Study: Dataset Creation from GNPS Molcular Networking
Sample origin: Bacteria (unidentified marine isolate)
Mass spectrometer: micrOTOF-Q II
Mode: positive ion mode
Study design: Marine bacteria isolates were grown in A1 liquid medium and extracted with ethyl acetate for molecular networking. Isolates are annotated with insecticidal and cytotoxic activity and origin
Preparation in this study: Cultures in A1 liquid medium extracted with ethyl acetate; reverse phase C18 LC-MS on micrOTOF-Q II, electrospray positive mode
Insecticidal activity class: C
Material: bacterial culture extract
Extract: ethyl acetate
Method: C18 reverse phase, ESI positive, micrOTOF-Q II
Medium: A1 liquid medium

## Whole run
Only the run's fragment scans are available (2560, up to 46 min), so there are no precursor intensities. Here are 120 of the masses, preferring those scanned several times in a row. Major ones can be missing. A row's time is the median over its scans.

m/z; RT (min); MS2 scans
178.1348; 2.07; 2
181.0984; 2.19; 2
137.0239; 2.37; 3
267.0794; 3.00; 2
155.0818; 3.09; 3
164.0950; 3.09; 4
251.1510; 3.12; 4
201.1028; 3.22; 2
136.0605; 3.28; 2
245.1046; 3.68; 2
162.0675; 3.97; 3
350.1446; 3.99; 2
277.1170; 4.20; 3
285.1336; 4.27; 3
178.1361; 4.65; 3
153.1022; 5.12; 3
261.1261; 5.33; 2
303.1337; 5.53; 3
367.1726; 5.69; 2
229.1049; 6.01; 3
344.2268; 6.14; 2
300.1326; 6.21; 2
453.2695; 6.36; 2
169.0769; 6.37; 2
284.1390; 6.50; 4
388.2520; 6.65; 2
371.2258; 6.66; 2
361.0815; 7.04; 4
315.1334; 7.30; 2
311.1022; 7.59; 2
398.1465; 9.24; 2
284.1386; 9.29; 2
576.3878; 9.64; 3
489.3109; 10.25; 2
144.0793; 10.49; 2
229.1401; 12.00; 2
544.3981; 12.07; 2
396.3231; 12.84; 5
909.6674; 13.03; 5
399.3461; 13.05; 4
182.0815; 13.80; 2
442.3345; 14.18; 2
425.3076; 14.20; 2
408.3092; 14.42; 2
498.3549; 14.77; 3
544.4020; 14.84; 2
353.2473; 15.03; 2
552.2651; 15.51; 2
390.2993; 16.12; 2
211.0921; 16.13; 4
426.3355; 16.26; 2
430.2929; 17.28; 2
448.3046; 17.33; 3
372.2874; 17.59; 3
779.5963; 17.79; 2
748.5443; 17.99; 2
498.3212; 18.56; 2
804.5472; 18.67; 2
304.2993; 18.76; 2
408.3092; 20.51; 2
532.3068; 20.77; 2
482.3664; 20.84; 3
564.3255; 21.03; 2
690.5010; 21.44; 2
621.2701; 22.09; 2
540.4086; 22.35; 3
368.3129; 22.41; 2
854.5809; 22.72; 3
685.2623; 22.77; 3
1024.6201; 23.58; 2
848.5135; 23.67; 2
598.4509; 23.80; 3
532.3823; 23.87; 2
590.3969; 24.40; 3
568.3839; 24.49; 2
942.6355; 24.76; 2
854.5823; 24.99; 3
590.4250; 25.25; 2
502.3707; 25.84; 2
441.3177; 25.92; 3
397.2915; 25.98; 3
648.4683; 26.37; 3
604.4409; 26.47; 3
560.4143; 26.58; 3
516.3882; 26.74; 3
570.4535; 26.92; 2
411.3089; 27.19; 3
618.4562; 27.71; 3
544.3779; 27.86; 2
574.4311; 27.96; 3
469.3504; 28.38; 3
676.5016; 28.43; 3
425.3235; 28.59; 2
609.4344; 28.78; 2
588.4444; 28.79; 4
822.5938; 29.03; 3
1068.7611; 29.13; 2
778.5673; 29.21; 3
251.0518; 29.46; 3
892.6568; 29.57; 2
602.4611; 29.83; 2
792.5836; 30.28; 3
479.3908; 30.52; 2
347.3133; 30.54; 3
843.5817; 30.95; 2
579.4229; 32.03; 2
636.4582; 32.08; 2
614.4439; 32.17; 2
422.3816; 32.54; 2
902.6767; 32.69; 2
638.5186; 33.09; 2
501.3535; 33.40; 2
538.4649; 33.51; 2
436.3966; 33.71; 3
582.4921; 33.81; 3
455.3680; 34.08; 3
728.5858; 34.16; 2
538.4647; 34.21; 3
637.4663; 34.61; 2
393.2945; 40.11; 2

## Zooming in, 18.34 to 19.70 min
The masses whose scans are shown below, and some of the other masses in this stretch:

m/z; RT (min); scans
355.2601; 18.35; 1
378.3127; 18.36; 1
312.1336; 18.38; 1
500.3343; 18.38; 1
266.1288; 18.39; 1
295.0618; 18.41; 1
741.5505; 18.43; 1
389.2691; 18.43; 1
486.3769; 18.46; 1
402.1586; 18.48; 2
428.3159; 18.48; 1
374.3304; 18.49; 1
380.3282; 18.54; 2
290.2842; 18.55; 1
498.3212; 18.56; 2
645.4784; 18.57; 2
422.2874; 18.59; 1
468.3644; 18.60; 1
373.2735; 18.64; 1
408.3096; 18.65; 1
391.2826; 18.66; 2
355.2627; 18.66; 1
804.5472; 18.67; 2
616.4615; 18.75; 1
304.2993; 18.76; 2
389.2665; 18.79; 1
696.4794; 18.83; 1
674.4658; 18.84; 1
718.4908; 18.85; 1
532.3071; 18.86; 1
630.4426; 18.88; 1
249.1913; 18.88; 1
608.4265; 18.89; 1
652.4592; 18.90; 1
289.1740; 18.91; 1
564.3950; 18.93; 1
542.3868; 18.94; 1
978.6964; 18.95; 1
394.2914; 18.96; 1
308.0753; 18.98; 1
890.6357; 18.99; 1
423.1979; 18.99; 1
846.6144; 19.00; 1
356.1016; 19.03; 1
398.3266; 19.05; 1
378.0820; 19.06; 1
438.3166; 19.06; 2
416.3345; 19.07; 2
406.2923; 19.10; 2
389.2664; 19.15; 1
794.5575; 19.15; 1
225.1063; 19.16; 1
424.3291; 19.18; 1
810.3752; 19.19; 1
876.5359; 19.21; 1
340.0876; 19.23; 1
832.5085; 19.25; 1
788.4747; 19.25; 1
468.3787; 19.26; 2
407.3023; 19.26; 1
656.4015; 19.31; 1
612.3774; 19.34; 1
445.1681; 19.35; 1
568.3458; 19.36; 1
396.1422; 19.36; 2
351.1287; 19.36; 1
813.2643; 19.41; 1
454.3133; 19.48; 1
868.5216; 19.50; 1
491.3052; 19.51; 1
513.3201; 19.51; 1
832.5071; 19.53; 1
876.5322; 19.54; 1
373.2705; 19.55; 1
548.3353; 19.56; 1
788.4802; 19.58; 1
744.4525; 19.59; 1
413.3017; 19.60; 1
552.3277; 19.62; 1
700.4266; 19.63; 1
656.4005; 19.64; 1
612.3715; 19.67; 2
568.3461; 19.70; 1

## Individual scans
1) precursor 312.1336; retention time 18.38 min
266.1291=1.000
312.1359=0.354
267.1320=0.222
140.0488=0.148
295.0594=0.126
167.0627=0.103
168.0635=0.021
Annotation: C17H18N3O3+; most likely C17H17N3O3 as [M+H]+. No structure assigned.
Peak formulas, by exact mass: 312.1359: precursor | 266.1291: C16H16N3O+ (loss of CH2O2) | 140.0488: C10H6N+
Possible structures for C17H17N3O3 [M+H]+ (probability): CC(C)C(NC(=O)c1cc2c(cn1)[nH]c1ccccc12)C(=O)O 46% | something else 54%

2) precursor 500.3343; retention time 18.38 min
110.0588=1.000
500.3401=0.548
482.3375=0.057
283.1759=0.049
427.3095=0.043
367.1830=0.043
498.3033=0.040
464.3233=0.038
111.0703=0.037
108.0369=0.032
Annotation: C30H46NO5+; most likely C30H45NO5 as [M+H]+. No structure assigned. A better scan would help confirm this.
Peak formulas, by exact mass: 500.3401: precursor | 110.0588: C6H8NO+

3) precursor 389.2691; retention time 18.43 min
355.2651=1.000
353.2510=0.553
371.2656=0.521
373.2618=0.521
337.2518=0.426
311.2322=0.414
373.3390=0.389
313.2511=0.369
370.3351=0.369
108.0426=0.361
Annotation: Tentative composition C24H37O4+. Some main peaks are unassigned, so the spectrum may be mixed.

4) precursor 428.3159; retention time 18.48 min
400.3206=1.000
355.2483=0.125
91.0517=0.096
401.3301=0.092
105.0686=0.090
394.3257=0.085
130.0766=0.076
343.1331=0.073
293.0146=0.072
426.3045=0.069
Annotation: Neutral losses: CO to 400.3206.

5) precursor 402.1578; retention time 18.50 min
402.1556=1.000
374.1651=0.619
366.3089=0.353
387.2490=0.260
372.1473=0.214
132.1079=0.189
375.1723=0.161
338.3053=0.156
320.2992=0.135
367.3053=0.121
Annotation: Neutral losses: CH2O to 372.1473.

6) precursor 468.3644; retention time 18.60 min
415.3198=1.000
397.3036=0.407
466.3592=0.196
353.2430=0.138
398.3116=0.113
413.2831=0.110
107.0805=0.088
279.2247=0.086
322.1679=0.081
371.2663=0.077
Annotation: Tentative composition C27H50NO5+. Class: Steroids and steroid derivatives.
Peak formulas, by exact mass: 415.3198: C27H43O3+ (loss of 2 H2O + NH3) | 397.3036: C27H41O2+

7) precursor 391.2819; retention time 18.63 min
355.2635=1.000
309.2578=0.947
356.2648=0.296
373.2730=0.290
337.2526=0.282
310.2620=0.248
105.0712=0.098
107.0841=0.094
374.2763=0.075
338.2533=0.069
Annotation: Level 2: 12-Ketolithocholic acid | C24H38O4 | [M+H]+ | OC(=O)CCC(C)C1CCC2C3CCC4CC(O)CCC4(C)C3CC(=O)C12C Stereochemistry is not determined.
Peak formulas, by exact mass: 373.2730: C24H37O3+ (loss of H2O) | 355.2635: C24H35O2+ (loss of 2 H2O) | 337.2526: C24H33O+ (loss of 3 H2O) | 309.2578: C23H33+

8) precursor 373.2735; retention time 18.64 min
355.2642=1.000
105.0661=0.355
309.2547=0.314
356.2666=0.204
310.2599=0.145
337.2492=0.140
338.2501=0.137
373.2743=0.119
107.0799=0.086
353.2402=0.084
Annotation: Elutes with scan 7, and the two masses fit one molecule, C24H38O4, as [M+H]+ there and [M+H-H2O]+ here. The ion is then C24H37O3+.
Peak formulas, by exact mass: 373.2743: precursor | 355.2642: C24H35O2+ (loss of H2O) | 337.2492: C24H33O+ (loss of 2 H2O) | 309.2547: C23H33+ (loss of CH2O2 + H2O)

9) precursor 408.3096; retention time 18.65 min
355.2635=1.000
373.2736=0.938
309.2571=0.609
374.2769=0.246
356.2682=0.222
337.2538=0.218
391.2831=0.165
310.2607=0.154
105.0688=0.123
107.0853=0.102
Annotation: Comes out with scan 7, and the two masses fit one molecule, C24H38O4, as [M+H]+ there and [M+NH4]+ here. So this ion is probably C24H42NO4+.
Peak formulas, by exact mass: 391.2831: C24H39O4+ (loss of NH3) | 373.2736: C24H37O3+ (loss of H2O + NH3) | 355.2635: C24H35O2+ (loss of 2 H2O + NH3) | 337.2538: C24H33O+ | 309.2571: C23H33+ | 107.0853: C8H11+ | 105.0688: C8H9+

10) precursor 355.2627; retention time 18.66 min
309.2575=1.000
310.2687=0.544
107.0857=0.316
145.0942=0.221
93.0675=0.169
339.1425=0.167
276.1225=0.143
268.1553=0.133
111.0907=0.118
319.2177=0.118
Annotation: Appears at about the same time as scan 7, and together they fit one molecule, C24H38O4, as [M+H]+ there and [M+H-2H2O]+ here. From this scan alone: Neutral losses: CH2O2 to 309.2575. Fragments with one fitting formula: 107.0857 C8H11+.

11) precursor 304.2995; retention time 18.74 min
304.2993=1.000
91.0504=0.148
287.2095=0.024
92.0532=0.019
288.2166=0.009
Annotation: Tentative composition C21H38N+.

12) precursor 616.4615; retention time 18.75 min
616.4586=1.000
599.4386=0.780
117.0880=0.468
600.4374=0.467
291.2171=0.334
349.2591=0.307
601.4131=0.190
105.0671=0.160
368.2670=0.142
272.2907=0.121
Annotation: Tentative formulas, best first: C36H62N3O5+ 0.20.

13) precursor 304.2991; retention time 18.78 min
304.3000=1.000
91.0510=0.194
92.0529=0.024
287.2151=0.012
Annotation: Tentative composition C21H38N+. A better scan would help confirm this.

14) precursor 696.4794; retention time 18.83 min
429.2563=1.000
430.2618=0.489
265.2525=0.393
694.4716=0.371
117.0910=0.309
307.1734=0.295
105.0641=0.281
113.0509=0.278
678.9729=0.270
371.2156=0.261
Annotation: Unassigned.

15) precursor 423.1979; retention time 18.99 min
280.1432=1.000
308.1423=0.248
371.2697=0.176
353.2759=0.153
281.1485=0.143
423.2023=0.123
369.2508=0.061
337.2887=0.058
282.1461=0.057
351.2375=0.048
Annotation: C23H27N4O4+; most likely C23H26N4O4 as [M+H]+. No structure assigned. A better scan would help confirm this.
Peak formulas, by exact mass: 423.2023: precursor | 280.1432: C17H18N3O+
Possible structures for C23H26N4O4 [M+H]+ (probability): CCC(C)C(NC(=O)c1cc2c(cn1)[nH]c1ccccc12)C(=O)N1CCCC1C(=O)O 13% | CC(C)CC(NC(=O)c1cc2c(cn1)[nH]c1ccccc12)C(=O)N1CCCC1C(=O)O 11% | something else 76%

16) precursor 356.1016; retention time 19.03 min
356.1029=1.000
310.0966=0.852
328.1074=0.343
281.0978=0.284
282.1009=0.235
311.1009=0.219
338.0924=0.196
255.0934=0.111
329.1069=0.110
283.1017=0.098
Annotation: C21H14N3O3+; most likely C21H13N3O3 as [M+H]+. No structure assigned.
Peak formulas, by exact mass: 356.1029: precursor | 338.0924: C21H12N3O2+ (loss of H2O) | 328.1074: C20H14N3O2+ (loss of CO) | 310.0966: C20H12N3O+ (loss of CH2O2) | 282.1009: C19H12N3+ (loss of C2H2O3) | 255.0934: C18H11N2+
Possible structures for C21H13N3O3 [M+H]+ (probability): O=C(O)c1cc2c([nH]c3ccccc32)c(=O)c(-c2c[nH]c3ccccc23)n1 33% | Pityriacitrin B, O=C(O)c1cc2c([nH]c3ccccc32)c(C(=O)c2c[nH]c3ccccc23)n1 4% | something else 63%

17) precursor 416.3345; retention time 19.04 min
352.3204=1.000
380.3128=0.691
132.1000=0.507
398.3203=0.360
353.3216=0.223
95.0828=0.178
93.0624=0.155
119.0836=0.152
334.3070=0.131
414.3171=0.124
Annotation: Neutral losses: H2O to 398.3203, 2 H2O to 380.3128. Tentative formulas, best first: C23H46NO5+ 0.88. The first would be C23H45NO5 as [M+H]+. If C23H46NO5+: fragments: 398.3203 C23H44NO4+, 380.3128 C23H42NO3+, 352.3204 C22H42NO2+, 334.3070 C22H40NO+, 132.1000 C6H14NO2+, 119.0836 C9H11+.

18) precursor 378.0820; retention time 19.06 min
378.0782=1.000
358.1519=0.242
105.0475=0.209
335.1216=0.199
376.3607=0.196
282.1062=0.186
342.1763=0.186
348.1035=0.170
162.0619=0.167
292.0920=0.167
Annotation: Elutes with scan 16, and the two masses fit one molecule, C21H13N3O3, as [M+H]+ there and [M+Na]+ here. That would make the ion C21H13N3NaO3+.

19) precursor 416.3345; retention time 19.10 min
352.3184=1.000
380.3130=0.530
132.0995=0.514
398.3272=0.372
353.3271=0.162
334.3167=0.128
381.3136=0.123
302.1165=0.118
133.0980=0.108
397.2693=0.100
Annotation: Neutral losses: 2 H2O to 380.3130, CH2O2 + H2O to 352.3184. Tentative formulas, best first: C23H46NO5+ 0.76. The first would be C23H45NO5 as [M+H]+. If C23H46NO5+: peaks explained: 398.3272 C23H44NO4+, 380.3130 C23H42NO3+, 352.3184 C22H42NO2+, 132.0995 C6H14NO2+.

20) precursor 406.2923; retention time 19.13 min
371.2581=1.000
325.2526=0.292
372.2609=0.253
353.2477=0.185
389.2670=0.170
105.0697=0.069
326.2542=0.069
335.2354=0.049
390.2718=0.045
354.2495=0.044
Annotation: C24H40NO4+; most likely C24H36O4 as [M+NH4]+. No structure assigned.
Peak formulas, by exact mass: 389.2670: C24H37O4+ (loss of NH3) | 371.2581: C24H35O3+ (loss of H2O + NH3) | 353.2477: C24H33O2+ (loss of 2 H2O + NH3) | 335.2354: C24H31O+ | 325.2526: C23H33O+ | 105.0697: C8H9+
Possible structures for C24H36O4 [M+NH4]+ (probability): 3,12-Diketocholanic acid, CC(CCC(=O)O)C1CCC2C3CCC4CC(=O)CCC4(C)C3CC(=O)C12C 45% | 3,7-Diketocholanic acid, CC(CCC(=O)O)C1CCC2C3C(=O)CC4CC(=O)CCC4(C)C3CCC12C 7% | something else 48%

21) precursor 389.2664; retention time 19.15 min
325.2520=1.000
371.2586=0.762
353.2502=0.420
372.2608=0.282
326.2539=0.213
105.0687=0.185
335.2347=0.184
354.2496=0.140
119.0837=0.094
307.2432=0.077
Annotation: Comes out with scan 20, and the two masses fit one molecule, C24H36O4, as [M+NH4]+ there and [M+H]+ here. Tentatively 3,12-Diketocholanic acid, CC(CCC(=O)O)C1CCC2C3CCC4CC(=O)CCC4(C)C3CC(=O)C12C or a related isomer (C24H36O4, [M+H]+).
Peak formulas, by exact mass: 371.2586: C24H35O3+ (loss of H2O) | 335.2347: C24H31O+ (loss of 3 H2O) | 325.2520: C23H33O+ (loss of CH2O2 + H2O) | 307.2432: C23H31+ | 119.0837: C9H11+ | 105.0687: C8H9+
Possible structures for C24H36O4 [M+H]+ (probability): 3,12-Diketocholanic acid, CC(CCC(=O)O)C1CCC2C3CCC4CC(=O)CCC4(C)C3CC(=O)C12C 32% | 7,12-Dioxo-5beta-cholan-24-oic acid, CC(CCC(=O)O)C1CCC2C3C(=O)CC4CCCCC4(C)C3CC(=O)C12C 5% | something else 63%

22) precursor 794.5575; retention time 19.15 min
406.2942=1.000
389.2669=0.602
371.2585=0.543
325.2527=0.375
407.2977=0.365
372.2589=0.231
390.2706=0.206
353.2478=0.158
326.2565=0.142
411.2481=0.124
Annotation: Elutes with scan 21, and together they fit one molecule, C24H36O4, as [M+H]+ there and [2M+NH4]+ here. That would make the ion C48H76NO8+.
Peak formulas, by exact mass: 411.2481: C26H35O4+ | 406.2942: C24H40NO4+ | 389.2669: C24H37O4+ | 371.2585: C24H35O3+ | 325.2527: C23H33O+

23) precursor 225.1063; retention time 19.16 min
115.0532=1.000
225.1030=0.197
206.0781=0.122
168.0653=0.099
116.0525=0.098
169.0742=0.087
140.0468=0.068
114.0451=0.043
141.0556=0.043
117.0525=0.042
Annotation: Tentative formulas, best first: C11H17N2OS+ 0.37.

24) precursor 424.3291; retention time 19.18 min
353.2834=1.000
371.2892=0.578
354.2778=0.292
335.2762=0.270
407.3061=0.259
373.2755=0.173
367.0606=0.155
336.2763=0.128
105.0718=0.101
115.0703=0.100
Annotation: Tentative formulas, best first: C27H42N3O+ 0.48.

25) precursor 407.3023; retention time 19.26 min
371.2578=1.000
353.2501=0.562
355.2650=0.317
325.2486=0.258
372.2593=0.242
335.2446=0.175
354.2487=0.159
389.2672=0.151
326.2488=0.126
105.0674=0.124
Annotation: Tentative formulas, best first: C22H39N4O3+ 0.87. The first would be C22H38N4O3 as [M+H]+. If C22H39N4O3+: assigned product ions: 355.2650 C18H35N4O3+, 354.2487 C22H32N3O+, 353.2501 C18H33N4O3+, 335.2446 C18H31N4O2+, 325.2486 C18H33N2O3+.

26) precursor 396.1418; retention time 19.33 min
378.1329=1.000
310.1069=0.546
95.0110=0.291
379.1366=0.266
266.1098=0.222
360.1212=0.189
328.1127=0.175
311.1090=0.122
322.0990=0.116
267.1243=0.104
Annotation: Neutral losses: 2 H2O to 360.1212. Tentative formulas, best first: C20H21F3NO4+ 0.09.

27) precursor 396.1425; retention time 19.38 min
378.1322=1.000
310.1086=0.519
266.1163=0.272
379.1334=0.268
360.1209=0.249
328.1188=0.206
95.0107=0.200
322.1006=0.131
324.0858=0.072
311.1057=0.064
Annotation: Neutral losses: H2O to 378.1322, 2 H2O to 360.1209. Tentative formulas, best first: C20H23NNaO6+ 0.62. The first would be C20H23NO6 as [M+Na]+. If C20H23NNaO6+: assigned product ions: 378.1322 C20H21NNaO5+, 328.1188 C18H18NO5+, 322.1006 C17H17NNaO4+, 310.1086 C18H16NO4+.

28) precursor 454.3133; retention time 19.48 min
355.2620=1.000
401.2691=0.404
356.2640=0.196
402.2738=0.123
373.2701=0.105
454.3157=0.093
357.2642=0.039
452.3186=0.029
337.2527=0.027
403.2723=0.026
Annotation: C25H44NO6+; most likely C25H40O6 as [M+NH4]+. No structure assigned. Class: Steroids and steroid derivatives.
Peak formulas, by exact mass: 454.3157: precursor | 401.2691: C25H37O4+ (loss of 2 H2O + NH3) | 373.2701: C24H37O3+ | 355.2620: C24H35O2+
Possible structures for C25H40O6 [M+NH4]+ (probability): CC(CCC(=O)O)C1CCC2C3C(O)CC4CC(OC=O)CCC4(C)C3CC(O)C12C (in silico) 8% | CC(CC(C(=O)O)C(=O)O)C1CCC2C3CCC4CC(O)CCC4(C)C3CC(O)C12C 6% | something else 86%

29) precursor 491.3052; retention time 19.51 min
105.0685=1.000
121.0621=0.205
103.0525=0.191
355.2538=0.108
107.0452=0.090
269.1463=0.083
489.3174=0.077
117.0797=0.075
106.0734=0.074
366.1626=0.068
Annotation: Tentative formulas, best first: C26H43N4O3S+ 0.09.

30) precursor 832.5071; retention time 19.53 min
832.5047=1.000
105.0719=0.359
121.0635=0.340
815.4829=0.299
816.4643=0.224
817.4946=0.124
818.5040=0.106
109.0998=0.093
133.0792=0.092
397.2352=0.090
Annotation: Neutral losses: NH3 to 815.4829.

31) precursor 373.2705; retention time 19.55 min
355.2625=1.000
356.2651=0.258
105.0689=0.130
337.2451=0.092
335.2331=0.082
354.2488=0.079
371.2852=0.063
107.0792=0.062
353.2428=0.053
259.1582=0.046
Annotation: Ion formula C24H37O3+; adduct and structure open. A better scan would help confirm this.
Peak formulas, by exact mass: 355.2625: C24H35O2+ (loss of H2O) | 105.0689: C8H9+

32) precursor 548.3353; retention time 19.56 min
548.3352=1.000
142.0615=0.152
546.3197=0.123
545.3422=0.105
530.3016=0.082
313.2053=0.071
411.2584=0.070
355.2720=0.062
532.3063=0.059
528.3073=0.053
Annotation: Unassigned.

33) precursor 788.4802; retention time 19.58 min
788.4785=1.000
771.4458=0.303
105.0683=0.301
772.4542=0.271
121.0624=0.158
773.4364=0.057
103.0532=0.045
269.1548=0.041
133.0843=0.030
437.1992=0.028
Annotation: Neutral losses: NH3 to 771.4458.

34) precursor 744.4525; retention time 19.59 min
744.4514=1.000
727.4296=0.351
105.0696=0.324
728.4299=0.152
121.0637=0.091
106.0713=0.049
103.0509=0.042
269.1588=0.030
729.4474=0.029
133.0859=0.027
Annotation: Tentative formulas, best first: C44H62N3O7+ 0.12; C48H59FN3O3+ 0.12.

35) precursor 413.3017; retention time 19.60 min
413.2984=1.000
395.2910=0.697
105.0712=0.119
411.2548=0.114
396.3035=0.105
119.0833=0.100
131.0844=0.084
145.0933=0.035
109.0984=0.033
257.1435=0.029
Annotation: Neutral losses: H2O to 395.2910. Tentative formulas, best first: C27H41O3+ 0.58; C22H41N2O5+ 0.39. If C27H41O3+: peaks explained: 395.2910 C27H39O2+, 131.0844 C10H11+, 119.0833 C9H11+, 105.0712 C8H9+.

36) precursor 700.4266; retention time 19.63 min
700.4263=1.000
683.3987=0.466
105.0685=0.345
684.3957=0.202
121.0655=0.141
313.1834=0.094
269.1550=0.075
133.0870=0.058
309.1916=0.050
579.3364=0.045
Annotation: Neutral losses: NH3 to 683.3987. Tentative formulas, best first: C36H62NO12+ 0.44; C42H58N3O6+ 0.10.

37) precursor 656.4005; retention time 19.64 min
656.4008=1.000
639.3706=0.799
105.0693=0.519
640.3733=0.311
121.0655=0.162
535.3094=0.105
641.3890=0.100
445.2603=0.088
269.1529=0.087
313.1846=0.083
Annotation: Neutral losses: NH3 to 639.3706. Tentative formulas, best first: C40H54N3O5+ 0.10.

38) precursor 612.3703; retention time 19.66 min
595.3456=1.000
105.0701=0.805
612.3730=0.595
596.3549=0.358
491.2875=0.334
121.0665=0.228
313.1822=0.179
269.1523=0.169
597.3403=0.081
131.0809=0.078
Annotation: Neutral losses: NH3 to 595.3456.

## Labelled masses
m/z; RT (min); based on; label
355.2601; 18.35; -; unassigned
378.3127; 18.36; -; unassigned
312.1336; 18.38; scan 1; probably C17H17N3O3 [M+H]+
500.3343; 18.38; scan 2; probably C30H45NO5 [M+H]+
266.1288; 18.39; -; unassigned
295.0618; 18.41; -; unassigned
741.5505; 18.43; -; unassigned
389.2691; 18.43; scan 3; tentatively C24H37O4+ (the spectrum may be mixed)
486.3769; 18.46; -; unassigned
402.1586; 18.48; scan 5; unassigned
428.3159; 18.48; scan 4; unassigned
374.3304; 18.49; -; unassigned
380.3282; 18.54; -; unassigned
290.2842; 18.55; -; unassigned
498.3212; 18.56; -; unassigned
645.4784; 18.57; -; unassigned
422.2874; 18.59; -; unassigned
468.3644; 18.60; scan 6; tentatively C27H50NO5+
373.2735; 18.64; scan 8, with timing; probably [M+H-H2O]+ of the molecule that gives 391.2826 (putatively 12-Ketolithocholic acid)
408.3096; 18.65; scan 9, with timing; probably [M+NH4]+ of the molecule that gives 391.2826 (putatively 12-Ketolithocholic acid)
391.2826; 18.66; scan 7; putatively 12-Ketolithocholic acid, C24H38O4 [M+H]+
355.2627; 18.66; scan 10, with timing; probably [M+H-2H2O]+ of the molecule that gives 391.2826 (putatively 12-Ketolithocholic acid)
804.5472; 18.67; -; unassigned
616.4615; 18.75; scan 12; unassigned
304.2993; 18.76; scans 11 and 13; tentatively C21H38N+
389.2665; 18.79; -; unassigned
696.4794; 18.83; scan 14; unassigned
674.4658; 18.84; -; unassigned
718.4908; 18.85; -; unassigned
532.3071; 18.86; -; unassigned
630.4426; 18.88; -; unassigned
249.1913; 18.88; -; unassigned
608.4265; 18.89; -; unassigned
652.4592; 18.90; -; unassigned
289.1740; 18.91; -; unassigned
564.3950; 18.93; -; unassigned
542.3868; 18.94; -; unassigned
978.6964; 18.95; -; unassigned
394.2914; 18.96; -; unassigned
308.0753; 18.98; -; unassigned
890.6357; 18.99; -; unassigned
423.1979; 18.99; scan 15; probably C23H26N4O4 [M+H]+
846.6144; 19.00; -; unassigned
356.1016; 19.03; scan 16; probably C21H13N3O3 [M+H]+
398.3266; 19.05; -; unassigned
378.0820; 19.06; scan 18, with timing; probably [M+Na]+ of the molecule that gives 356.1016 (C21H13N3O3)
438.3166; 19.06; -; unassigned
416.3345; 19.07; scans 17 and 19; unassigned
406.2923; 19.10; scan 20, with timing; probably [M+NH4]+ of the molecule that gives 389.2664 (tentatively 3,12-Diketocholanic acid or an isomer)
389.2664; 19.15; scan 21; tentatively 3,12-Diketocholanic acid or an isomer, C24H36O4 [M+H]+
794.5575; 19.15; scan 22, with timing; probably [2M+NH4]+ of the molecule that gives 389.2664 (tentatively 3,12-Diketocholanic acid or an isomer)
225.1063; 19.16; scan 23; unassigned
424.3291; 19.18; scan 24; unassigned
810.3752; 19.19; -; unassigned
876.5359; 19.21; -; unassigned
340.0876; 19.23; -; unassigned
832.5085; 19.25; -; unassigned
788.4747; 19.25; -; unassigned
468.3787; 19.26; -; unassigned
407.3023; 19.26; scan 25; unassigned
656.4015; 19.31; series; probably an ethoxylated polymer, in a series with steps of C2H4O
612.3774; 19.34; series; probably an ethoxylated polymer, in a series with steps of C2H4O
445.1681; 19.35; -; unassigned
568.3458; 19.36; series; probably an ethoxylated polymer, in a series with steps of C2H4O
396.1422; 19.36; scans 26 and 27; unassigned
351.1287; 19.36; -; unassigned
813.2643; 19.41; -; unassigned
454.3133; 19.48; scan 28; probably C25H40O6 [M+NH4]+
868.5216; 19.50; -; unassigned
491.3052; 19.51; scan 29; unassigned
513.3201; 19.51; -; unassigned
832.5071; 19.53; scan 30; unassigned
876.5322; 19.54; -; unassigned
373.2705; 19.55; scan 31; probably C24H37O3+
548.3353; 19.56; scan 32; unassigned
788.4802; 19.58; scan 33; unassigned
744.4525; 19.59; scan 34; unassigned
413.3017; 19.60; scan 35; unassigned
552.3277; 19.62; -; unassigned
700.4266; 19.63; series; probably an ethoxylated polymer, in a series with steps of C2H4O
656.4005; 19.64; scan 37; unassigned
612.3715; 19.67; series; probably an ethoxylated polymer, in a series with steps of C2H4O
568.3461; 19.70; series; probably an ethoxylated polymer, in a series with steps of C2H4O

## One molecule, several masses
- At 18.66 min, 4 masses probably come from one molecule, putatively 12-Ketolithocholic acid (C24H38O4): 391.2826 [M+H]+, 408.3096 [M+NH4]+, 373.2735 [M+H-H2O]+ and 355.2627 [M+H-2H2O]+.
- At 19.03 min, 2 masses probably come from one molecule, C21H13N3O3: 356.1016 [M+H]+ and 378.0820 [M+Na]+.
- At 19.15 min, 3 masses probably come from one molecule, tentatively 3,12-Diketocholanic acid or an isomer (C24H36O4): 389.2664 [M+H]+, 406.2923 [M+NH4]+ and 794.5575 [2M+NH4]+.